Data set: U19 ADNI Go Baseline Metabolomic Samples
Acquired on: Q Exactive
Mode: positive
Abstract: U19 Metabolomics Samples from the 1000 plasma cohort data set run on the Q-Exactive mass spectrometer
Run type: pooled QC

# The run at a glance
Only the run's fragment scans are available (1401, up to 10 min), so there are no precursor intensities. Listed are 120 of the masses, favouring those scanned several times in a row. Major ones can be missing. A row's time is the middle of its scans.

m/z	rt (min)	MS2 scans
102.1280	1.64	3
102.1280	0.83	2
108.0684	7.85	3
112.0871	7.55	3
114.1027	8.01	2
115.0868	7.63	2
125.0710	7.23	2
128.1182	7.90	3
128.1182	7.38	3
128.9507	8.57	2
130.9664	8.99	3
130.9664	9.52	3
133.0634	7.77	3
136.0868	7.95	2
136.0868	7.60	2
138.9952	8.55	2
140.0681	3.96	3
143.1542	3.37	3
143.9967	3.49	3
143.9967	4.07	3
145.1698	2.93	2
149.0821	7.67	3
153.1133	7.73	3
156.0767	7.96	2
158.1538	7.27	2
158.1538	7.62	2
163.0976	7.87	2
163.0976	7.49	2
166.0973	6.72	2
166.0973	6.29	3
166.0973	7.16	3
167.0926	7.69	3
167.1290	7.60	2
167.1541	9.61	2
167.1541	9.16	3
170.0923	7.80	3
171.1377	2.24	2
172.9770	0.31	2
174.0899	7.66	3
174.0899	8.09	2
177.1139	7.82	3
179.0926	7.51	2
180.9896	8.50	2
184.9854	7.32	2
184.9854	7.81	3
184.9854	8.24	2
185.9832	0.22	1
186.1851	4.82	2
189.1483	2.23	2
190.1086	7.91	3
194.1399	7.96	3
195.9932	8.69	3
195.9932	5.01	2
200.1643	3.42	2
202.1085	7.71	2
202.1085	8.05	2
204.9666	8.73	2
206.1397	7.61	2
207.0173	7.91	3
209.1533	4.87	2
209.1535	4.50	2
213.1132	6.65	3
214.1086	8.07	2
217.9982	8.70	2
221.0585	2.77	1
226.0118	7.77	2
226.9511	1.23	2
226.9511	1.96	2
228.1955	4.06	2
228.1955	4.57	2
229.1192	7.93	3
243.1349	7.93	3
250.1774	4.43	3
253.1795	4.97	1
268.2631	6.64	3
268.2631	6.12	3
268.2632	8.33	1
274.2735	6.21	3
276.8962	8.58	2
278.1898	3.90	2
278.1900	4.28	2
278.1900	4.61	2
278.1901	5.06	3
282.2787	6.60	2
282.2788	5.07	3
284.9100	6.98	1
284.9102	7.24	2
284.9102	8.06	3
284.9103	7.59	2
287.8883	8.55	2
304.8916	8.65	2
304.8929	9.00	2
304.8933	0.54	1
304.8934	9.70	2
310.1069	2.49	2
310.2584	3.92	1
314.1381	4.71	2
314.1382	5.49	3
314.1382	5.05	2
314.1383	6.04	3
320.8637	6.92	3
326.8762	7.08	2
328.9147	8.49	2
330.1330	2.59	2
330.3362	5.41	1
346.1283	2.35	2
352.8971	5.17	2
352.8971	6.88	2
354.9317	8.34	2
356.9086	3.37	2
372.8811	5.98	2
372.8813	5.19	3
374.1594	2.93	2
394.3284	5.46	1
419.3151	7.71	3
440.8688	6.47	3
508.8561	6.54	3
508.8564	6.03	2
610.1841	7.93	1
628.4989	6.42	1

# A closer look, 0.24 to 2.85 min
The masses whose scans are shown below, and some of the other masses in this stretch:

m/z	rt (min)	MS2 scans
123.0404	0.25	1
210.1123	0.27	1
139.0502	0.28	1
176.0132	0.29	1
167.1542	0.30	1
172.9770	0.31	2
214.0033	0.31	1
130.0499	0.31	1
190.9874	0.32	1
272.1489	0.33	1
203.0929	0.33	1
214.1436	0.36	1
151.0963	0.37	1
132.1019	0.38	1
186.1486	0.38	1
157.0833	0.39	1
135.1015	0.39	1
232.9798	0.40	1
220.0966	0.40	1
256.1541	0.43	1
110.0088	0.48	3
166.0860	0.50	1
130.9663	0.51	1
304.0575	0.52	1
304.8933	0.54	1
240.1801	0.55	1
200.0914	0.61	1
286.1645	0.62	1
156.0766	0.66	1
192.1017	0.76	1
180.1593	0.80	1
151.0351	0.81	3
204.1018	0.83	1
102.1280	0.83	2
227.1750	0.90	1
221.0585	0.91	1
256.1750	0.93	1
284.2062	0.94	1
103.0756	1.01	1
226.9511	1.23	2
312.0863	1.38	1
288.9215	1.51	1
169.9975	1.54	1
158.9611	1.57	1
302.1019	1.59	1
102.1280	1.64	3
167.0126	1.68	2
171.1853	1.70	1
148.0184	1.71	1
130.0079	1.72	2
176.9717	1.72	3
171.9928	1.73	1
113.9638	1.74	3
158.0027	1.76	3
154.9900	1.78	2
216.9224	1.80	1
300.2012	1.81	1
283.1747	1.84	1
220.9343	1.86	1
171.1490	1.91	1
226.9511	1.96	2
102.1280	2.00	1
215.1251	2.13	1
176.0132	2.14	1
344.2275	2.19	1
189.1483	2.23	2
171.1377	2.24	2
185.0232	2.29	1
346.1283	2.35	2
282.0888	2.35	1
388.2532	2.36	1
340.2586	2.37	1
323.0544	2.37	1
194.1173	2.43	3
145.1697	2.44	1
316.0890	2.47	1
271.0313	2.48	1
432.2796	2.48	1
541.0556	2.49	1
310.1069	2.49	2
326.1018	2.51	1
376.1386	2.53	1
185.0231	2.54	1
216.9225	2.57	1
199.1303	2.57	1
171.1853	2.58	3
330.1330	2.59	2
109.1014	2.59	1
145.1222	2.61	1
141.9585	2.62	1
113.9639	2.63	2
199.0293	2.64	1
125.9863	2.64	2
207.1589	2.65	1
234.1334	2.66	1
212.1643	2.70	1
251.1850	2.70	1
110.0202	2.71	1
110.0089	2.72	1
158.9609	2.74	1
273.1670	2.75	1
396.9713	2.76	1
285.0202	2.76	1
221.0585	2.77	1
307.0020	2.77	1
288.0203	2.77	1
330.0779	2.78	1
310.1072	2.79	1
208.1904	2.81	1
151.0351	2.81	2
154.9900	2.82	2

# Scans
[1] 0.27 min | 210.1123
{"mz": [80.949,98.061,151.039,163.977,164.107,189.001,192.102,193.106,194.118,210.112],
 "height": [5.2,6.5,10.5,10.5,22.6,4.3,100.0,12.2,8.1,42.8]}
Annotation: Likely formula C11H15NO3 ([M+H]+, ion C11H16NO3+).
Peak assignments: 98.061: C5H8NO+ | 151.039: C8H7O3+ | 164.107: C10H14NO+ | 192.102: C11H14NO2+ | 210.112: C11H16NO3+ (precursor)
Ranked candidates for C11H15NO3 [M+H]+: C=CC1C(O)OC=C2C(=O)N(C)CCC21, p=0.12 | 1-methyl-2-oxo-1-azaspiro[4.5]dec-6-ene-9-carboxylic acid, CN1C(=O)CCC12C=CCC(C(=O)O)C2, p=0.05 | something else, p=0.83

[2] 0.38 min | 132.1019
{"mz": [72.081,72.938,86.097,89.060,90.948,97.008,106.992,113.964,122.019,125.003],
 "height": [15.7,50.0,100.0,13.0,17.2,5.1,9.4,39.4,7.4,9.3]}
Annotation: Likely formula C6H13NO2 ([M+H]+, ion C6H14NO2+). Likely class: Carboxylic acids and derivatives.
Peak assignments: 72.081: C4H10N+ | 86.097: C5H12N+ | 89.060: C4H9O2+
Ranked candidates for C6H13NO2 [M+H]+: Leucine, CC(C)CC(N)C(=O)O, p=0.28 | Isoleucine, CCC(C)C(N)C(=O)O, p=0.12 | Norleucine, CCCCC(N)C(=O)O, p=0.05 | something else, p=0.55

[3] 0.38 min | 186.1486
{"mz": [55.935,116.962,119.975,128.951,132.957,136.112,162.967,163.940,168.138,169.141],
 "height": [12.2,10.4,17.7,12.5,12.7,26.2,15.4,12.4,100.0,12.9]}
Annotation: The ion is C10H20NO2+.
Peak assignments: 136.112: C9H14N+ | 168.138: C10H18NO+

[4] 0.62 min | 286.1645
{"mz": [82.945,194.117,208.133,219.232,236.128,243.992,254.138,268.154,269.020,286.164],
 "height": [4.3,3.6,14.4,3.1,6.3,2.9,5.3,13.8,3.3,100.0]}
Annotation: Tentative composition C14H24NO5+.
Peak assignments: 194.117: C11H16NO2+ | 208.133: C12H18NO2+ | 236.128: C13H18NO3+ | 254.138: C13H20NO4+ | 268.154: C14H22NO4+ | 286.164: C14H24NO5+ (precursor)
Ranked candidates for C14H23NO5 [M+H]+: Cladosporiumin H, COC(CC(=O)C1=C(O)C(C(C)C)NC1=O)CC(C)O, p=0.11 | something else, p=0.89

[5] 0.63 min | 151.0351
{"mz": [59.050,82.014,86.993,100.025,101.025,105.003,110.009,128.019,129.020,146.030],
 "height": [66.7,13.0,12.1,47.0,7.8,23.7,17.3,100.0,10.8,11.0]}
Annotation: Probably not a sample metabolite as such: magnesium adduct ion, MgC5H7N2O2+. This scan alone may not settle the call.

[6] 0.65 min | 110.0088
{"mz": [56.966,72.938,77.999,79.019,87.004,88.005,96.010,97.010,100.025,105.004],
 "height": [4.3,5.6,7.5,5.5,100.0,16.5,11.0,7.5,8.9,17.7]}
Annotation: Probably not a sample metabolite as such: magnesium adduct ion, MgC3H4NO2+.

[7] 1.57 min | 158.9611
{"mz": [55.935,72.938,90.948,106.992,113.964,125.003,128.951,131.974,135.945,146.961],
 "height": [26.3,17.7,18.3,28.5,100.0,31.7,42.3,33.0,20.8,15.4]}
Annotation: Likely inorganic or metal-containing ion.

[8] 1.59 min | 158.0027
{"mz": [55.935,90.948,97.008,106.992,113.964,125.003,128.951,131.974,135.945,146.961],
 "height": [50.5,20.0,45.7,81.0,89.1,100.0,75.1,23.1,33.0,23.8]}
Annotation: Probably not a sample metabolite as such: iron adduct ion, FeC5H10O2+. This scan alone may not settle the call.

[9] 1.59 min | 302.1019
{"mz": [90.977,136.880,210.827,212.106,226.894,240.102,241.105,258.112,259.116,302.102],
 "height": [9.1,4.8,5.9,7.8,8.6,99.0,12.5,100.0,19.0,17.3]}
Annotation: Neutral losses: CO2 to 258.112. Formula candidates: C16H16NO5+ 0.81. If right, neutral C16H15NO5, [M+H]+. Under C16H16NO5+: assigned ions: 258.112 C15H16NO3+, 240.102 C15H14NO2+, 212.106 C14H14NO+.

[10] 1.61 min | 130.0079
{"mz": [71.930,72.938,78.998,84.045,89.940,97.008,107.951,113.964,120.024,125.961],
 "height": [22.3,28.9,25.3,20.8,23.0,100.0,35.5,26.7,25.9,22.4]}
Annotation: No annotation.

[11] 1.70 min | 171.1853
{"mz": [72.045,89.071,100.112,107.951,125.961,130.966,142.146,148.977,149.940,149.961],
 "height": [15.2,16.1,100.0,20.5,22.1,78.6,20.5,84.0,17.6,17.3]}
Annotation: Likely formula C10H22N2 ([M+H]+, ion C10H23N2+). Much of the strong signal is not assigned to this ion.

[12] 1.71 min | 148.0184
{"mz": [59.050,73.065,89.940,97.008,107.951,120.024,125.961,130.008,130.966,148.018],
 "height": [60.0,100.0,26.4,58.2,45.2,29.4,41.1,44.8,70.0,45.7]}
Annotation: Probably not a sample metabolite as such: iron adduct ion, FeC4H12O2+. This scan alone may not settle the call.

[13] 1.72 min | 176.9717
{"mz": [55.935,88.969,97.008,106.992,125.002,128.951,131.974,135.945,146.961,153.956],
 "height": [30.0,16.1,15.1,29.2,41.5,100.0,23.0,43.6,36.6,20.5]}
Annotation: Likely inorganic or metal-containing ion.

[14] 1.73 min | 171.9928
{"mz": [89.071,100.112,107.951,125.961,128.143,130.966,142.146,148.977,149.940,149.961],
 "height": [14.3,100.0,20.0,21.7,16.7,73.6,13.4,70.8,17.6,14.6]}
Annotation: Likely inorganic or metal-containing ion.

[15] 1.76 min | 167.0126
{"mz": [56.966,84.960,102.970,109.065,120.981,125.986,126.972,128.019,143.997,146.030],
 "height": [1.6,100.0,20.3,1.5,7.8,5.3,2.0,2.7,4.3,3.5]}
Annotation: Likely inorganic or metal-containing ion.

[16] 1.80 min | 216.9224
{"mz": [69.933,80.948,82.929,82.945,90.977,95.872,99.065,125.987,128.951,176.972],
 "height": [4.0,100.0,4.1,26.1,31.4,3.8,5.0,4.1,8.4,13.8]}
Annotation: Probably not a sample metabolite as such: salt cluster ion, C2O2ClF3Na3+.

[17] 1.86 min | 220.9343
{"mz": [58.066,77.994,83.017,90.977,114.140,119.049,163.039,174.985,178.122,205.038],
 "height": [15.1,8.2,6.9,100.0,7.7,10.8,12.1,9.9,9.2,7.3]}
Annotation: Likely inorganic or metal-containing ion.

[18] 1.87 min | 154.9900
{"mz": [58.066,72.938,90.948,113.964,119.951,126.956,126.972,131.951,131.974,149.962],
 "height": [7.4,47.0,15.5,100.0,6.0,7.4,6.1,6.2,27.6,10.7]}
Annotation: Likely inorganic or metal-containing ion.

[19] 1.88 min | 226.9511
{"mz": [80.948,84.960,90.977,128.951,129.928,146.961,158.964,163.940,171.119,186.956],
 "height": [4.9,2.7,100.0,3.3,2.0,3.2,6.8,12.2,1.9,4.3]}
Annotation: Likely salt cluster ion.

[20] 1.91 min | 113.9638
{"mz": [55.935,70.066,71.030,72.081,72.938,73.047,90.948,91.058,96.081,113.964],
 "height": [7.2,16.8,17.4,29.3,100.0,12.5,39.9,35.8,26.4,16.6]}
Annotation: Probably not a sample metabolite as such: iron adduct ion, FeC2H4NO+.

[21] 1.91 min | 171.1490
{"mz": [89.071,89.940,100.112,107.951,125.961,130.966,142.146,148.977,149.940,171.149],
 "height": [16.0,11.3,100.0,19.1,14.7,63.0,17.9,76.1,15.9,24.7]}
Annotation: Likely formula C9H18N2O ([M+H]+, ion C9H19N2O+). Much of the strong signal is not assigned to this ion.

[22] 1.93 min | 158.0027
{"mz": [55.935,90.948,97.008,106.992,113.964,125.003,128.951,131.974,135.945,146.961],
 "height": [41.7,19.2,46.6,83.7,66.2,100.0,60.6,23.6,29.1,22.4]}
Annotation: Probably not a sample metabolite as such: iron adduct ion, FeC5H10O2+. This scan alone may not settle the call.

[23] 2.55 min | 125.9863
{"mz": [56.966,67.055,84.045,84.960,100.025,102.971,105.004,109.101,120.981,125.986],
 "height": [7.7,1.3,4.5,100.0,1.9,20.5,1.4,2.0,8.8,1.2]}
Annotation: Probably not a sample metabolite as such: calcium adduct ion, CaC3H4NO2+.

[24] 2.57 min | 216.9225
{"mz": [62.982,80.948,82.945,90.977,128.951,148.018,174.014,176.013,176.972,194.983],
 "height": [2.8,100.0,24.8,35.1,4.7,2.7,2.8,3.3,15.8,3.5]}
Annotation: Probably not a sample metabolite as such: salt cluster ion, C2O2ClF3Na3+.

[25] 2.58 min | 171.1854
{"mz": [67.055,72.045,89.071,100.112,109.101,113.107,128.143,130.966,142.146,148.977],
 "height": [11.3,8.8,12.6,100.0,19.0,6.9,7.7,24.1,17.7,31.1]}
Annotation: Likely formula C10H22N2 ([M+H]+, ion C10H23N2+).
Peak assignments: 67.055: C5H7+ | 100.112: C6H14N+ | 113.107: C6H13N2+ | 128.143: C8H18N+

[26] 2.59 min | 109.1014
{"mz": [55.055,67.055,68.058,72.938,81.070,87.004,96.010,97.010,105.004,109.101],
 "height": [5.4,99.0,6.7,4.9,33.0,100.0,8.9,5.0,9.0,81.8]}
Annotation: The ion is C8H13+. Possibly formed in the source.
Peak assignments: 55.055: C4H7+ | 67.055: C5H7+ | 81.070: C6H9+ | 109.101: C8H13+ (precursor)

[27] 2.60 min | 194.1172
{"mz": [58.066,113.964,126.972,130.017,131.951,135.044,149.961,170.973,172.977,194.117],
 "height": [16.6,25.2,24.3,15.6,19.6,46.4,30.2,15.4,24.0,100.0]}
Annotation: The ion is C11H16NO2+. This scan alone may not settle the call. Much of the strong signal is not assigned to this ion.

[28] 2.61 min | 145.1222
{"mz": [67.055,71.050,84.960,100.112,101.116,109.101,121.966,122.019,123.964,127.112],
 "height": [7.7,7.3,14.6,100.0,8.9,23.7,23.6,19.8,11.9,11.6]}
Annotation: Likely formula C8H16O2 ([M+H]+, ion C8H17O2+). Much of the strong signal is not assigned to this ion.

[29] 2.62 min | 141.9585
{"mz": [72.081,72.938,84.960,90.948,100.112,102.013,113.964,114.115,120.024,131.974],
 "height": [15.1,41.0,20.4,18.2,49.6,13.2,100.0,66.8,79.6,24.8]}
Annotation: Likely inorganic or metal-containing ion.

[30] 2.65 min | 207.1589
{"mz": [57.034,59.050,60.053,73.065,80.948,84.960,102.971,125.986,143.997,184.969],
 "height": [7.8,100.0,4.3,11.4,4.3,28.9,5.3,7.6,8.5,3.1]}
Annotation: Likely formula C10H22O4 ([M+H]+, ion C10H23O4+). Likely class: Organooxygen compounds.
Peak assignments: 57.034: C3H5O+ | 59.050: C3H7O+ | 73.065: C4H9O+

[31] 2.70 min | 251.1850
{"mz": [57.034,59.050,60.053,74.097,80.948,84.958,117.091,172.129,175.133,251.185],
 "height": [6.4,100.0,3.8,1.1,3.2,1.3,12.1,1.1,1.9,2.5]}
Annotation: Tentatively Tetrapropylene glycol, CC(O)COC(C)COC(C)COC(C)CO (C12H26O5, [M+H]+). Likely class: Organooxygen compounds.
Peak assignments: 57.034: C3H5O+ | 59.050: C3H7O+ | 117.091: C6H13O2+ | 251.185: C12H27O5+ (precursor)
Ranked candidates for C12H26O5 [M+H]+: Tetrapropylene glycol, CC(O)COC(C)COC(C)COC(C)CO, p=0.52 | CC(O)COCC(C)OC(C)COCC(C)O, p=0.07 | 1-[2-[2-(2-hydroxypropoxy)propoxy]propoxy]propan-2-ol, CC(O)COCC(C)OCC(C)OCC(C)O, p=0.06 | 3-[3-[3-(3-hydroxypropoxy)propoxy]propoxy]propan-1-ol, OCCCOCCCOCCCOCCCO, p=0.04 | something else, p=0.31

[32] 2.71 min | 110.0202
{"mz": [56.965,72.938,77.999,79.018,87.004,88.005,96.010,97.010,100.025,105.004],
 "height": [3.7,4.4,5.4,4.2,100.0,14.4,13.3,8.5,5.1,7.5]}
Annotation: Likely inorganic or metal-containing ion. This scan alone may not settle the call.

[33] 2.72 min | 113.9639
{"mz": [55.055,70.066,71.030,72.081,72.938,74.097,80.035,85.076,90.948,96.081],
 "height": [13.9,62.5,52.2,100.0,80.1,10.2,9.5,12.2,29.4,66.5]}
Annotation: No annotation.

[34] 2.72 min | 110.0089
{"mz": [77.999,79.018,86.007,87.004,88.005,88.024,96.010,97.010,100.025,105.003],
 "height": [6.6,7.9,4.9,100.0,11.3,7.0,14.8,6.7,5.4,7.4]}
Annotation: Probably not a sample metabolite as such: magnesium adduct ion, MgC3H4NO2+.

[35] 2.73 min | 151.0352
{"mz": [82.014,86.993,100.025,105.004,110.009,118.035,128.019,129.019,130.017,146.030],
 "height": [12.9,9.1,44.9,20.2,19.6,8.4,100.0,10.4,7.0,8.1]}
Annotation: Probably not a sample metabolite as such: magnesium adduct ion, MgC5H7N2O2+.

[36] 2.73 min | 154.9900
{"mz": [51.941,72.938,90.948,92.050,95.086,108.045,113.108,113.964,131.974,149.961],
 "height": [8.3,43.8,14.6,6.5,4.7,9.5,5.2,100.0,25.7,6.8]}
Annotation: Likely inorganic or metal-containing ion.

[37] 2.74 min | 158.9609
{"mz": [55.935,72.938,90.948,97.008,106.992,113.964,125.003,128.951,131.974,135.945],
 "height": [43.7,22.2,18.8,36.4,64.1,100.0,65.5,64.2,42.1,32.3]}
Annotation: Likely inorganic or metal-containing ion.

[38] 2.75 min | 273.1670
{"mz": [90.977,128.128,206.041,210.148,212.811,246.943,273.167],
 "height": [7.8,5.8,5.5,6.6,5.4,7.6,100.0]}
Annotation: Appears at about the same time as scan 31, and together they fit one molecule, C12H26O5, as [M+H]+ there and [M+Na]+ here. The ion is then C12H26NaO5+.

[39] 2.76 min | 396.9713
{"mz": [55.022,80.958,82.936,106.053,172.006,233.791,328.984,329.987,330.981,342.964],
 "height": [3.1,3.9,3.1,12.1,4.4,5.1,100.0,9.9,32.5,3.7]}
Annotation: Likely inorganic or metal-containing ion.

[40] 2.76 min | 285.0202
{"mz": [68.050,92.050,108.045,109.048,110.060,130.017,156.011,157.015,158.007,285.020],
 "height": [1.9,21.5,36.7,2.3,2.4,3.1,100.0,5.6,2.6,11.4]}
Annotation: Neutral formula C10H9ClN4O2S ([M+H]+); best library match Sulfachloropyridazine, SMILES c1cc(N)ccc1S(=O)(=O)Nc1ccc(Cl)nn1. Ambiguous: Sulfaclozine (Nc1ccc(S(=O)(=O)Nc2cncc(Cl)n2)cc1) fits too. Class: Benzenoids / Benzene and substituted derivatives.
Peak assignments: 68.050: C4H6N+ | 92.050: C6H6N+ | 108.045: C6H6NO+ | 110.060: C6H8NO+ | 130.017: C4H5ClN3+ | 156.011: C6H6NO2S+ | 285.020: C10H10ClN4O2S+ (precursor)

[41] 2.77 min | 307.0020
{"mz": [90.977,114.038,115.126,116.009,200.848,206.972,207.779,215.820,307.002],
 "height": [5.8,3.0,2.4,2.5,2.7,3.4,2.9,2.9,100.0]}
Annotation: Comes out with scan 40, and together they fit one molecule, C10H9ClN4O2S, as [M+H]+ there and [M+Na]+ here. The ion is then C10H9ClN4NaO2S+.

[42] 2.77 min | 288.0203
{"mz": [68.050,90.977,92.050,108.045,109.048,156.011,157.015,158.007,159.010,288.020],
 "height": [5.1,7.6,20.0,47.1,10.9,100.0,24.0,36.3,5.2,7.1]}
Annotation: Tentatively Cc1onc(NS(=O)(=O)c2ccc(N)cc2)c1Cl (C10H10ClN3O3S, [M+H]+).
Peak assignments: 68.050: C4H6N+ | 92.050: C6H6N+ | 108.045: C6H6NO+ | 156.011: C6H6NO2S+ | 288.020: C10H11ClN3O3S+ (precursor)
Ranked candidates for C10H10ClN3O3S [M+H]+: Cc1onc(NS(=O)(=O)c2ccc(N)cc2)c1Cl, p=0.67 | something else, p=0.33

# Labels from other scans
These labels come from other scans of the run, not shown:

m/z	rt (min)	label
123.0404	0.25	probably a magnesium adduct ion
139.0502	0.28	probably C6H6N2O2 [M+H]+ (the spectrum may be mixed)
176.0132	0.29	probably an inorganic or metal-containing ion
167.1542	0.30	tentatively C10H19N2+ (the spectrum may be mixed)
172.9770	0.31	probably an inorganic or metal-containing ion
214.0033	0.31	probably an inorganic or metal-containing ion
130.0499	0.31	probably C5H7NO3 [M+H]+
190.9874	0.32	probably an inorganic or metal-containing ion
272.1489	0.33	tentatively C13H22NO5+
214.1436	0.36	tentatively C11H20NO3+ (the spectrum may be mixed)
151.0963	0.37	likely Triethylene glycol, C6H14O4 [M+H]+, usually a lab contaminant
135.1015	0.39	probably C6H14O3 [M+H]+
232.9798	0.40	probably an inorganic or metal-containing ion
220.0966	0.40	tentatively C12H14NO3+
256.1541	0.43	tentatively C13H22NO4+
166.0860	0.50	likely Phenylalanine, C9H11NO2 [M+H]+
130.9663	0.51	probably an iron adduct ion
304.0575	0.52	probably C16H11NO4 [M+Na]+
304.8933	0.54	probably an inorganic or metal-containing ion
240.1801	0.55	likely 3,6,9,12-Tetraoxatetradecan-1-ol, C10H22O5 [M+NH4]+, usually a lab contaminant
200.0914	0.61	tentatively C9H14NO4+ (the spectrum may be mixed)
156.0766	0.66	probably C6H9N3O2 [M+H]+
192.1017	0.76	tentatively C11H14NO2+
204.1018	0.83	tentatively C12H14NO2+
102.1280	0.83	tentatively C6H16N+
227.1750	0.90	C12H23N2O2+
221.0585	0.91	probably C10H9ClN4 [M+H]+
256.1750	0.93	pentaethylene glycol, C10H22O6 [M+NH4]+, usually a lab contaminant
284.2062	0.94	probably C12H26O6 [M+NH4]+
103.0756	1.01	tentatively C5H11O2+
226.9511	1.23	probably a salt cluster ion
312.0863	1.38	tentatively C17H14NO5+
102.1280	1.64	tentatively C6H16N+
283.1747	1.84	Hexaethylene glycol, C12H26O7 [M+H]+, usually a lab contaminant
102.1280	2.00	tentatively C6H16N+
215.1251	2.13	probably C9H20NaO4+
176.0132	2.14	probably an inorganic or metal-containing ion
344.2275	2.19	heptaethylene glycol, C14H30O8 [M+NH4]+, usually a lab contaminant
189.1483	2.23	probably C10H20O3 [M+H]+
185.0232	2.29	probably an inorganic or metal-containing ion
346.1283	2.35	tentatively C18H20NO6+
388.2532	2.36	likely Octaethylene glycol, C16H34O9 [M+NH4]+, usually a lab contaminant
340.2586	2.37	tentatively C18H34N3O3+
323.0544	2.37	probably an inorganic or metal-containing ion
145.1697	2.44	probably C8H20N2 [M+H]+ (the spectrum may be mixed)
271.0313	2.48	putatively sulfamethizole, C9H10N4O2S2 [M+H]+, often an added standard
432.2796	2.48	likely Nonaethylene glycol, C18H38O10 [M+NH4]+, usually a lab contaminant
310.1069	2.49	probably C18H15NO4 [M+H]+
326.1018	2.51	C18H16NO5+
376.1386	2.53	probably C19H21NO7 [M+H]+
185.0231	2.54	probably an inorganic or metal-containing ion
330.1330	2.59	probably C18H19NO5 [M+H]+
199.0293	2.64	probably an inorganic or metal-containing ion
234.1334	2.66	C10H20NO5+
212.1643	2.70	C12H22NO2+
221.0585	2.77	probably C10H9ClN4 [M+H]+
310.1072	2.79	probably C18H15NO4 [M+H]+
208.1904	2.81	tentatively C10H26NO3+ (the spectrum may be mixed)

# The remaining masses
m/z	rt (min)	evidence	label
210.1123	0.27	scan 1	probably C11H15NO3 [M+H]+
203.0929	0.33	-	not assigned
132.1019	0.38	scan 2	probably C6H13NO2 [M+H]+
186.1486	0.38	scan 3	C10H20NO2+
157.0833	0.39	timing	probably [M+Na]+ of the molecule that gives 135.1015 (C6H14O3)
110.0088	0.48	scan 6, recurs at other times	probably a magnesium adduct ion (perhaps background, or a peak's tail)
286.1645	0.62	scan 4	tentatively C14H24NO5+
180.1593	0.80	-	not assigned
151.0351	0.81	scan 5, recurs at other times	probably a magnesium adduct ion (perhaps background, or a peak's tail)
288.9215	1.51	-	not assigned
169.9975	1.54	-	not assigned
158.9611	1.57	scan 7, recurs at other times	probably an inorganic or metal-containing ion (perhaps background, or a peak's tail)
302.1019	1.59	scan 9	not assigned
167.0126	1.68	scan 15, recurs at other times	probably an inorganic or metal-containing ion (perhaps background, or a peak's tail)
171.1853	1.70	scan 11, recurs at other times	probably C10H22N2 [M+H]+ (the spectrum may be mixed) (perhaps background, or a peak's tail)
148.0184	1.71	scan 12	probably an iron adduct ion
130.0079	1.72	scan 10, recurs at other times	not assigned (perhaps background, or a peak's tail)
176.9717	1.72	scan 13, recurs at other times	probably an inorganic or metal-containing ion (perhaps background, or a peak's tail)
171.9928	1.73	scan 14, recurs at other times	probably an inorganic or metal-containing ion (perhaps background, or a peak's tail)
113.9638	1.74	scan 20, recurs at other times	probably an iron adduct ion (perhaps background, or a peak's tail)
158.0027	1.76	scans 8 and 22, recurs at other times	probably an iron adduct ion (perhaps background, or a peak's tail)
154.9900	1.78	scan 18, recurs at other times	probably an inorganic or metal-containing ion (perhaps background, or a peak's tail)
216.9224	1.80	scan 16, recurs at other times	probably a salt cluster ion (perhaps background, or a peak's tail)
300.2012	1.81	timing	probably [M+NH4]+ of the molecule that gives 283.1747 (Hexaethylene glycol), usually a lab contaminant
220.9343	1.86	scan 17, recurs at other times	probably an inorganic or metal-containing ion (perhaps background, or a peak's tail)
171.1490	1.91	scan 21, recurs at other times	probably C9H18N2O [M+H]+ (the spectrum may be mixed) (perhaps background, or a peak's tail)
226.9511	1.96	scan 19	probably a salt cluster ion
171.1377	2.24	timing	probably [M+H-H2O]+ of the molecule that gives 189.1483 (C10H20O3)
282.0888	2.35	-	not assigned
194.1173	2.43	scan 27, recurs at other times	probably C11H16NO2+ (the spectrum may be mixed) (perhaps background, or a peak's tail)
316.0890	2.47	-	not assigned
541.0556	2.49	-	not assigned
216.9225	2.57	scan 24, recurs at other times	probably a salt cluster ion (perhaps background, or a peak's tail)
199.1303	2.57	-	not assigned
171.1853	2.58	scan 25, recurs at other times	probably C10H22N2 [M+H]+ (perhaps background, or a peak's tail)
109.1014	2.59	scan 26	probably C8H13+
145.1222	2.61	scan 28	probably C8H16O2 [M+H]+ (the spectrum may be mixed)
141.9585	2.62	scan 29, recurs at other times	probably an inorganic or metal-containing ion (perhaps background, or a peak's tail)
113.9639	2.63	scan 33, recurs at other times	not assigned (perhaps background, or a peak's tail)
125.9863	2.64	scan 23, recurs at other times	probably a calcium adduct ion (perhaps background, or a peak's tail)
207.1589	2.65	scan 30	probably C10H22O4 [M+H]+
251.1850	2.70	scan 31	tentatively Tetrapropylene glycol, C12H26O5 [M+H]+, usually a lab contaminant
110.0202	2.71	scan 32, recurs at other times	probably an inorganic or metal-containing ion (perhaps background, or a peak's tail)
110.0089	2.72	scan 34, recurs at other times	probably a magnesium adduct ion (perhaps background, or a peak's tail)
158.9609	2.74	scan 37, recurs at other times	probably an inorganic or metal-containing ion (perhaps background, or a peak's tail)
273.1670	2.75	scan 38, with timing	probably [M+Na]+ of the molecule that gives 251.1850 (tentatively Tetrapropylene glycol), usually a lab contaminant
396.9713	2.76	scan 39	probably an inorganic or metal-containing ion
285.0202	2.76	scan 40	putatively Sulfachloropyridazine or an isomer, C10H9ClN4O2S [M+H]+, often an added standard
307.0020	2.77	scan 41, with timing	probably [M+Na]+ of the molecule that gives 285.0202 (putatively Sulfachloropyridazine or an isomer), often an added standard
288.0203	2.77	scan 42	tentatively Cc1onc(NS(=O)(=O)c2ccc(N)cc2)c1Cl, C10H10ClN3O3S [M+H]+, often an added standard
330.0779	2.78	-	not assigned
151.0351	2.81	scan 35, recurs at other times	probably a magnesium adduct ion (perhaps background, or a peak's tail)
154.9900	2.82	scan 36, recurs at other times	probably an inorganic or metal-containing ion (perhaps background, or a peak's tail)

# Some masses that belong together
- At 0.39 min, 2 masses probably come from one molecule, C6H14O3: 135.1015 [M+H]+ and 157.0833 [M+Na]+.
- At 1.84 min, 2 masses probably come from one molecule, Hexaethylene glycol (C12H26O7), usually a lab contaminant: 283.1747 [M+H]+ and 300.2012 [M+NH4]+.
- At 2.23 min, 2 masses probably come from one molecule, C10H20O3: 189.1483 [M+H]+ and 171.1377 [M+H-H2O]+.
- At 2.70 min, 2 masses probably come from one molecule, tentatively Tetrapropylene glycol (C12H26O5), usually a lab contaminant: 251.1850 [M+H]+ and 273.1670 [M+Na]+.
- At 2.76 min, 2 masses probably come from one molecule, putatively Sulfachloropyridazine or an isomer (C10H9ClN4O2S), often an added standard: 285.0202 [M+H]+ and 307.0020 [M+Na]+.